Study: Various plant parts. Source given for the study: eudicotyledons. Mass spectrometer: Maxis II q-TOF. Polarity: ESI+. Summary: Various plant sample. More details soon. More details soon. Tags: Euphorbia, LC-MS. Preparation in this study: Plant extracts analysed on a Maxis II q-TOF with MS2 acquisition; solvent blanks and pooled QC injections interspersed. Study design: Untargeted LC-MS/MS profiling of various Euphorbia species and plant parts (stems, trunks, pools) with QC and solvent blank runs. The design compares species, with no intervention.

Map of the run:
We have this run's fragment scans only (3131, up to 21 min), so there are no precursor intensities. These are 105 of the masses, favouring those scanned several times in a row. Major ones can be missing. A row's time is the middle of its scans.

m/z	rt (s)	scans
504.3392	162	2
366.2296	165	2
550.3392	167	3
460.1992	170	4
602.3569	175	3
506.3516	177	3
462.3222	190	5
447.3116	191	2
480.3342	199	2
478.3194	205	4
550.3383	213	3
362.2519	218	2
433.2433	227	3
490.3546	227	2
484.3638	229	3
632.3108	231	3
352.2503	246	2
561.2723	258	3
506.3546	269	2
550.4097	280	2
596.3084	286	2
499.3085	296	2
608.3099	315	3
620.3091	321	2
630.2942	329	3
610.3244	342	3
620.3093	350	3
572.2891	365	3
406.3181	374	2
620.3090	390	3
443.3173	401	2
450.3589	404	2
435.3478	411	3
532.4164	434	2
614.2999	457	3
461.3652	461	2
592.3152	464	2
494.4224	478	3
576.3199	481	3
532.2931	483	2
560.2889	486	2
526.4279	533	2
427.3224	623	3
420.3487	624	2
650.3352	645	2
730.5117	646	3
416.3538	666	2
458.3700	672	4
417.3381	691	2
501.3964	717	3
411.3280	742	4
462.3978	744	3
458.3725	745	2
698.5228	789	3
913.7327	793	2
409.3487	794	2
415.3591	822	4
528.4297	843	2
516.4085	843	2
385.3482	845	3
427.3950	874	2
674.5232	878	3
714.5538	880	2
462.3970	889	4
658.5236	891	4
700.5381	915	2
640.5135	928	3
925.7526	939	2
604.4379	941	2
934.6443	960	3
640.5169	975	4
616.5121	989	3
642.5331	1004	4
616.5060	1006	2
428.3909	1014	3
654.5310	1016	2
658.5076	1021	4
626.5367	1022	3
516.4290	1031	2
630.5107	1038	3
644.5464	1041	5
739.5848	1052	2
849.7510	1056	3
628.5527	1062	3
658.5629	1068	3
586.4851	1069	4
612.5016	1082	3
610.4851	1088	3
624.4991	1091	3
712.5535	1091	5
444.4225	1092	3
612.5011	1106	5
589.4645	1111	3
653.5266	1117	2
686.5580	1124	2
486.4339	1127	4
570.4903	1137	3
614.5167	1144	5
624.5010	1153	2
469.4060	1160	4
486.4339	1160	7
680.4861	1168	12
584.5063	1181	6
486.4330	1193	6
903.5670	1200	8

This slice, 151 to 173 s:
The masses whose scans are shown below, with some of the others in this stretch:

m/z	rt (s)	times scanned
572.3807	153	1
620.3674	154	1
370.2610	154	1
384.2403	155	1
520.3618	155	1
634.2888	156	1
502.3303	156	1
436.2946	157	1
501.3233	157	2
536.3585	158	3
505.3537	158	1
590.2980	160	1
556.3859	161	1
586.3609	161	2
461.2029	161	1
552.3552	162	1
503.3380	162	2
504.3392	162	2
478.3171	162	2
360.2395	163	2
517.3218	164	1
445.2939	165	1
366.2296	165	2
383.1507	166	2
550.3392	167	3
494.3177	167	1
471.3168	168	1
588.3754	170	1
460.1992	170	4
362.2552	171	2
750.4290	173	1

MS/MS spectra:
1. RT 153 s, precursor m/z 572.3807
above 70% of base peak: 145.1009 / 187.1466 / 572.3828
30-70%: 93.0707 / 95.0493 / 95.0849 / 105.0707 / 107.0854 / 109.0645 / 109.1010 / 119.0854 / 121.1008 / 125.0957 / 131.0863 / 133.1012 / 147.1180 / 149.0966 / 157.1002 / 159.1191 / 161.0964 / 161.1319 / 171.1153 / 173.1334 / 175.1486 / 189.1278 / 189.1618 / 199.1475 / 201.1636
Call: Likely formula C30H50O9 ([M+NH4]+, ion C30H54NO9+).
Annotated peaks:
- 93.0707: C7H9+
- 95.0493: C6H7O+
- 95.0849: C7H11+
- 105.0707: C8H9+
- 107.0854: C8H11+
- 109.0645: C7H9O+
- 109.1010: C8H13+
- 119.0854: C9H11+
- 125.0957: C8H13O+
- 131.0863: C10H11+
- 145.1009: C11H13+
- 149.0966: C10H13O+
- 157.1002: C12H13+
- 161.0964: C11H13O+
- 173.1334: C13H17+
- 189.1278: C13H17O+
- 199.1475: C15H19+
- 201.1636: C15H21+
- 572.3828: C30H54NO9+ (precursor)

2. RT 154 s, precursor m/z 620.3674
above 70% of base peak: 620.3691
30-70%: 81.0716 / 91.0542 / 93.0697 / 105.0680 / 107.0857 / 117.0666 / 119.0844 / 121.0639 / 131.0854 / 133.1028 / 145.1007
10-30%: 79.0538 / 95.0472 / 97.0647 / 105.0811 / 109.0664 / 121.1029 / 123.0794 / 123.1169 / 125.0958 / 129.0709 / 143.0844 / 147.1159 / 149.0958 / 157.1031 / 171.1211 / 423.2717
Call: Small ions: 145.1007 C11H13+, 131.0854 C10H11+, 107.0857 C8H11+, 93.0697 C7H9+, 91.0542 C7H7+, 79.0538 C6H7+. Often a marker: 91.0542 (benzyl or tropylium); isomers are possible.

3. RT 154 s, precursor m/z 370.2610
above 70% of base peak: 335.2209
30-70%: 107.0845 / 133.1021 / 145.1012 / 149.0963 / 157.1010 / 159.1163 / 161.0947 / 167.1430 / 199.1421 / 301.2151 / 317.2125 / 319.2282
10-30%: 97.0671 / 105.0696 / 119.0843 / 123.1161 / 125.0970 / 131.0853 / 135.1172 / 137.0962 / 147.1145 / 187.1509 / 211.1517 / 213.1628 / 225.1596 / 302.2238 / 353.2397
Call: Tentative composition C20H36NO5+.
Annotated peaks:
- 105.0696: C8H9+
- 107.0845: C8H11+
- 125.0970: C8H13O+
- 131.0853: C10H11+
- 137.0962: C9H13O+
- 145.1012: C11H13+
- 149.0963: C10H13O+
- 157.1010: C12H13+
- 159.1163: C12H15+
- 167.1430: C11H19O+
- 317.2125: C20H29O3+
- 335.2209: C20H31O4+

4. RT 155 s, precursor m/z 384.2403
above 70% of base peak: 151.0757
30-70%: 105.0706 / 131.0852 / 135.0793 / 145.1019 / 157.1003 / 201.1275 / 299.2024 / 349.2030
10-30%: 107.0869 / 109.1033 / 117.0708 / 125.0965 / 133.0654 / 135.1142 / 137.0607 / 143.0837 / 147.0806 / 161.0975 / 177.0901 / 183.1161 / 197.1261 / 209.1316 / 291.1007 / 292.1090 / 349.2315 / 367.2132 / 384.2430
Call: Likely formula C20H30O6 ([M+NH4]+, ion C20H34NO6+).
Annotated peaks:
- 105.0706: C8H9+
- 117.0708: C9H9+
- 125.0965: C8H13O+
- 131.0852: C10H11+
- 133.0654: C9H9O+
- 137.0607: C8H9O2+
- 145.1019: C11H13+
- 147.0806: C10H11O+
- 151.0757: C9H11O2+
- 157.1003: C12H13+
- 177.0901: C11H13O2+
- 183.1161: C14H15+
- 201.1275: C14H17O+
- 209.1316: C16H17+
- 349.2030: C20H29O5+
- 367.2132: C20H31O6+

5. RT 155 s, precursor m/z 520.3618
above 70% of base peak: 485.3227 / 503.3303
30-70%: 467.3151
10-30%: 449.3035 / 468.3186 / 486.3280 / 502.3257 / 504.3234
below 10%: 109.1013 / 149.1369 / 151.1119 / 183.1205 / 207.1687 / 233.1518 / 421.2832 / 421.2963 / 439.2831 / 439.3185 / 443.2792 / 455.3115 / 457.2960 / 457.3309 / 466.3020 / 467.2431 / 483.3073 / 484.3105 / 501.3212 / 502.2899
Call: Neutral losses: H2O + NH3 to 485.3227. Small ions: 151.1119 C10H15O+, 109.1013 C8H13+.

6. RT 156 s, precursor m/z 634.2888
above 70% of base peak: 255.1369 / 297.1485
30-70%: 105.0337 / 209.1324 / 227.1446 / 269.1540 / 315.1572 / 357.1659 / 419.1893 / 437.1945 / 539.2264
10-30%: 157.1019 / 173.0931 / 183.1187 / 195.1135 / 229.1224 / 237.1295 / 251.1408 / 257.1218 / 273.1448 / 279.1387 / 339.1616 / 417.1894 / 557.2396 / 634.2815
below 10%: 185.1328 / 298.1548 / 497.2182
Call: Tentative composition C32H44NO12+.
Annotated peaks:
- 105.0337: C7H5O+
- 157.1019: C12H13+
- 185.1328: C14H17+
- 209.1324: C16H17+
- 229.1224: C15H17O2+
- 255.1369: C17H19O2+
- 257.1218: C9H21O8+
- 269.1540: C18H21O2+
- 279.1387: C19H19O2+
- 297.1485: C19H21O3+
- 315.1572: C19H23O4+
- 339.1616: C24H21NO+•
- 417.1894: C23H29O7+
- 419.1893: C19H31O10+
- 437.1945: C26H29O6+
- 497.2182: C28H33O8+
- 539.2264: C30H35O9+
- 557.2396: C30H37O10+
- 634.2815: C32H44NO12+ (precursor)

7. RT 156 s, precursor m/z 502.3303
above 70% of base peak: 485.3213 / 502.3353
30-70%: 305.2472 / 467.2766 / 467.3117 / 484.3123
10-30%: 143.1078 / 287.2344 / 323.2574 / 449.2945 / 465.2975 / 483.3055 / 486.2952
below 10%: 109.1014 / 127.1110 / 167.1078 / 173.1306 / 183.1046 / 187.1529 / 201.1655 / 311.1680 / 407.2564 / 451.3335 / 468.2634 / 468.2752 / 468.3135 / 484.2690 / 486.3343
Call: Ranked ion formulas (unconfirmed): C24H50NNaO6P+, score 0.11. Small ions: 109.1014 C8H13+.

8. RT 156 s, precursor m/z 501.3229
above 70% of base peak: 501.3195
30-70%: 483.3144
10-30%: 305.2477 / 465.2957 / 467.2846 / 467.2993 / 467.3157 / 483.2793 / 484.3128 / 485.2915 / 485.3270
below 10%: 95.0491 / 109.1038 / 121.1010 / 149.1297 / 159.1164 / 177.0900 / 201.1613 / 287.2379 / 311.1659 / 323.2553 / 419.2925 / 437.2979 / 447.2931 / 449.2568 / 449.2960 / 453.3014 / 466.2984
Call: Tentative composition C30H45O6+.

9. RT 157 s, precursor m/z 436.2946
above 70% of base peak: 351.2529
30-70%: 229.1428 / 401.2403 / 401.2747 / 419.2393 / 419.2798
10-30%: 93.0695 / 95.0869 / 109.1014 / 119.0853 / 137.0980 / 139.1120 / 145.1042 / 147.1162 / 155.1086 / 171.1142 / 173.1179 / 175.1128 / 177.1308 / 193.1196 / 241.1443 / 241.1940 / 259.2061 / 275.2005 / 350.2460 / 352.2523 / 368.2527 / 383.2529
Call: Small ions: 173.1179 C9H17O3+, 147.1162 C11H15+, 139.1120 C9H15O+, 119.0853 C9H11+, 109.1014 C8H13+, 93.0695 C7H9+.

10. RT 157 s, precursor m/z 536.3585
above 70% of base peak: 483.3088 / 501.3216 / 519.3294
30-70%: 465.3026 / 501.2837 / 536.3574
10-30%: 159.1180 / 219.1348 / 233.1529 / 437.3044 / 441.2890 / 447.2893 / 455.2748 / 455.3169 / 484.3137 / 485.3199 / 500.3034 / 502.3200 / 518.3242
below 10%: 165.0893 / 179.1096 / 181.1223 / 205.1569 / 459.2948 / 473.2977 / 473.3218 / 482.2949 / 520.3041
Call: Neutral losses: NH3 to 519.3294.

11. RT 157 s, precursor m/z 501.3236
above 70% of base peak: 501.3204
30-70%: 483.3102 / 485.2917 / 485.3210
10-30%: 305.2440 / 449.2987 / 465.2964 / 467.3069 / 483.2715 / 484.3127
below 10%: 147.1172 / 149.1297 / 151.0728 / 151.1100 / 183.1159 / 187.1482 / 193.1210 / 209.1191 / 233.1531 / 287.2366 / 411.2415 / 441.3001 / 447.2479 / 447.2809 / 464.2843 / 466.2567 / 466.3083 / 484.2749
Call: Ion formula C30H45O6+; adduct and structure open.

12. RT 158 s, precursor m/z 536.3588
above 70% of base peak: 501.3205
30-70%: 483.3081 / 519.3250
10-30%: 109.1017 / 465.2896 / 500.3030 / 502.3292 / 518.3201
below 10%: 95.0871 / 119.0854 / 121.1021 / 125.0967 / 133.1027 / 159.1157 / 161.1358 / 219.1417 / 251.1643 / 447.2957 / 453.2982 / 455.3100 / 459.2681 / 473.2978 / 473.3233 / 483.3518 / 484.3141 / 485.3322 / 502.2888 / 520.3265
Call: Tentative composition C30H50NO7+.
Annotated peaks:
- 109.1017: C8H13+
- 119.0854: C9H11+
- 125.0967: C8H13O+
- 251.1643: C15H23O3+
- 453.2982: C29H41O4+
- 473.3233: C29H45O5+
- 483.3081: C30H43O5+
- 501.3205: C30H45O6+
- 502.3292: C30H46O6+•

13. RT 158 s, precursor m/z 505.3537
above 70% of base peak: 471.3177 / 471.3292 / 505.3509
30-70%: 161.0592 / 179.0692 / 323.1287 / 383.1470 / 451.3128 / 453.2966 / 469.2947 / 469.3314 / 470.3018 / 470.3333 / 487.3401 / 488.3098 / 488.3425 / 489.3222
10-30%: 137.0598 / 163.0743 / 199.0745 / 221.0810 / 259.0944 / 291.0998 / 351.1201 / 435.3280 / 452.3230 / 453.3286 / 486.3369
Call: Ion formula C30H49O6+; adduct and structure open.

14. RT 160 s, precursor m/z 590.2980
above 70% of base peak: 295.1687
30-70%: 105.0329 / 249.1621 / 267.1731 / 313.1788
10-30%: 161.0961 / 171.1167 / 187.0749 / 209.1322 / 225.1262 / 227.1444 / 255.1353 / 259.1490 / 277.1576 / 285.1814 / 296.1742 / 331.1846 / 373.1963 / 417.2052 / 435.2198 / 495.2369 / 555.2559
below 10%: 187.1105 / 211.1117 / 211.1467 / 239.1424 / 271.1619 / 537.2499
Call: Likely formula C31H40O10 ([M+NH4]+, ion C31H44NO10+). Likely class: Prenol lipids.
Annotated peaks:
- 105.0329: C7H5O+
- 161.0961: C11H13O+
- 171.1167: C13H15+
- 187.0749: C12H11O2+
- 209.1322: C16H17+
- 211.1117: C15H15O+
- 225.1262: C16H17O+
- 227.1444: C16H19O+
- 239.1424: C17H19O+
- 259.1490: C20H19+
- 267.1731: C19H23O+
- 277.1576: C20H21O+
- 295.1687: C20H23O2+
- 313.1788: C20H25O3+
- 435.2198: C20H35O10+
- 495.2369: C29H35O7+
- 537.2499: C31H37O8+
- 555.2559: C31H39O9+

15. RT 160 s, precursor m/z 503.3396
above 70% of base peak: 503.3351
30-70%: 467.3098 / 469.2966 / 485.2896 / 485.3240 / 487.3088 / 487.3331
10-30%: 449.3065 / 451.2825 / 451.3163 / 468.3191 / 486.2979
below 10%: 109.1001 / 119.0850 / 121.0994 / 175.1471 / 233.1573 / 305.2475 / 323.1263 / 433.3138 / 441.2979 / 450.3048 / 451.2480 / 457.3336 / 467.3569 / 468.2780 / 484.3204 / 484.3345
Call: Ion formula C30H47O6+; adduct and structure open.

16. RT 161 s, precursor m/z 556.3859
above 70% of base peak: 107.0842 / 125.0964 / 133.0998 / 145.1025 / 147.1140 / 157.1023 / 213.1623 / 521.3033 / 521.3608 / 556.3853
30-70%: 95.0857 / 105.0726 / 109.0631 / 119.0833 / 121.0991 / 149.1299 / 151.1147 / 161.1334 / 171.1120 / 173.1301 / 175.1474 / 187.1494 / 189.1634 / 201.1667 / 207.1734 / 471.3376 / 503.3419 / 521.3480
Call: Tentative composition C30H54NO8+.

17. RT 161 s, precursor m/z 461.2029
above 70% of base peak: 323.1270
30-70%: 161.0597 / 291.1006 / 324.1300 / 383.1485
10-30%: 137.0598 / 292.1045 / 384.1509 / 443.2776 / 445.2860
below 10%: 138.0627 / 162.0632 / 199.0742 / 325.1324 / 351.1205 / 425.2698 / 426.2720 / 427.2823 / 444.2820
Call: Tentative composition C24H30NO8+. The selected precursor is its M+1 isotope peak.

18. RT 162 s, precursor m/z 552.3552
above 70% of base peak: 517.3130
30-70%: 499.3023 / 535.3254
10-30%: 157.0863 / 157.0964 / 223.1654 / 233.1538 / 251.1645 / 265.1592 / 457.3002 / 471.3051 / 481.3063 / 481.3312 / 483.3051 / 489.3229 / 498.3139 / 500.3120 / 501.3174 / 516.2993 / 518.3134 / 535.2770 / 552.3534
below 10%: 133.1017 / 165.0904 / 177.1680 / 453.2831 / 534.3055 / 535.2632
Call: Tentative composition C30H50NO8+.
Annotated peaks:
- 157.0863: C8H13O3+
- 165.0904: C10H13O2+
- 233.1538: C15H21O2+
- 251.1645: C15H23O3+
- 265.1592: C19H21O+
- 453.2831: C25H41O7+
- 481.3063: C26H43NO7+•
- 489.3229: C29H45O6+
- 499.3023: C30H43O6+
- 500.3120: C30H44O6+•
- 517.3130: C30H45O7+
- 535.3254: C30H47O8+
- 552.3534: C30H50NO8+ (precursor)

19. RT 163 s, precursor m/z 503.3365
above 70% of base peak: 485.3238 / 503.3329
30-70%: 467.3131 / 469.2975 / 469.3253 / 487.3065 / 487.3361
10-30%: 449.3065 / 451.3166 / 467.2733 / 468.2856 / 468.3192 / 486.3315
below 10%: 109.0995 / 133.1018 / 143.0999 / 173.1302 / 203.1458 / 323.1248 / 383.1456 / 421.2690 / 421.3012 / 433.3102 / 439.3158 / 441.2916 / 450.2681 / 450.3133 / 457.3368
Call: Neutral losses: H2O to 485.3238, 2 H2O to 467.3131.

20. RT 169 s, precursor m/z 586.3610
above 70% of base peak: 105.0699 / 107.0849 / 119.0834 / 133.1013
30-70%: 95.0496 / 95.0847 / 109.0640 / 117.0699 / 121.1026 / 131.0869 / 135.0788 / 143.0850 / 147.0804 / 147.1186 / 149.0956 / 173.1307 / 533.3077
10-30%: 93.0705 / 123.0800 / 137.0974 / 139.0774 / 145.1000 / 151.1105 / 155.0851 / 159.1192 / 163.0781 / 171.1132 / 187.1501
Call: Likely formula C30H48O10 ([M+NH4]+, ion C30H52NO10+).
Annotated peaks:
- 93.0705: C7H9+
- 95.0496: C6H7O+
- 95.0847: C7H11+
- 105.0699: C8H9+
- 107.0849: C8H11+
- 109.0640: C7H9O+
- 117.0699: C9H9+
- 123.0800: C8H11O+
- 143.0850: C11H11+
- 147.0804: C10H11O+
- 149.0956: C10H13O+
- 155.0851: C12H11+
- 533.3077: C30H45O8+

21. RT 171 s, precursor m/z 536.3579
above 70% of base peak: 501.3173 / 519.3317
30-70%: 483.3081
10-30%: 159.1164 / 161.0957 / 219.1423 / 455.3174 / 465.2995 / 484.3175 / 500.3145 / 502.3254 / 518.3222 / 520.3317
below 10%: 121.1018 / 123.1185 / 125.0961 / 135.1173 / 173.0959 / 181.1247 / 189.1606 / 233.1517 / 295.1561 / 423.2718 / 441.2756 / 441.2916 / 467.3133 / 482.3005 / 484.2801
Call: Likely formula C30H46O7 ([M+NH4]+, ion C30H50NO7+). This scan alone may not settle the call.
Annotated peaks:
- 125.0961: C8H13O+
- 159.1164: C12H15+
- 161.0957: C11H13O+
- 173.0959: C12H13O+
- 423.2718: C24H39O6+
- 455.3174: C29H43O4+
- 465.2995: C30H41O4+
- 483.3081: C30H43O5+
- 484.3175: C30H44O5+•
- 500.3145: C30H44O6+•
- 518.3222: C30H46O7+•
- 519.3317: C30H47O7+

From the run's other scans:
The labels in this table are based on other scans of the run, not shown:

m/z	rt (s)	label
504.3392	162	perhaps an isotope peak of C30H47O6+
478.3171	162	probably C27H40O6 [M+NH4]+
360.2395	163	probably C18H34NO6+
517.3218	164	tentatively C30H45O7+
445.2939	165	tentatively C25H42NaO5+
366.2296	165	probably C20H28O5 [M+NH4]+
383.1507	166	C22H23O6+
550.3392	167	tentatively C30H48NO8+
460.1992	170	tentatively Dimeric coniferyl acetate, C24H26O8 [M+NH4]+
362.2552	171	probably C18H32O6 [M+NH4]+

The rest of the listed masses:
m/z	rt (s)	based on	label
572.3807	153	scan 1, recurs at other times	probably C30H50O9 [M+NH4]+ (perhaps background, or a peak's tail)
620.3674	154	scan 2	unassigned
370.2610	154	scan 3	tentatively C20H36NO5+
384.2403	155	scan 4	probably C20H30O6 [M+NH4]+
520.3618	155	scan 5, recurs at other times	unassigned (perhaps background, or a peak's tail)
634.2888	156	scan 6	tentatively C32H44NO12+
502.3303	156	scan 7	unassigned
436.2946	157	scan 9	unassigned
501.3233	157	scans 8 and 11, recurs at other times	tentatively C30H45O6+ (perhaps background, or a peak's tail)
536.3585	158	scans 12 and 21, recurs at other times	probably C30H46O7 [M+NH4]+ (perhaps background, or a peak's tail)
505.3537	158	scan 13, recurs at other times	probably C30H49O6+ (perhaps background, or a peak's tail)
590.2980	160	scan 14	probably C31H40O10 [M+NH4]+
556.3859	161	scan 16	tentatively C30H54NO8+
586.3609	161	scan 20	probably C30H48O10 [M+NH4]+
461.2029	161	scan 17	perhaps an isotope peak of C24H30NO8+
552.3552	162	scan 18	tentatively C30H50NO8+
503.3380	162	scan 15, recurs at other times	probably C30H47O6+ (perhaps background, or a peak's tail)
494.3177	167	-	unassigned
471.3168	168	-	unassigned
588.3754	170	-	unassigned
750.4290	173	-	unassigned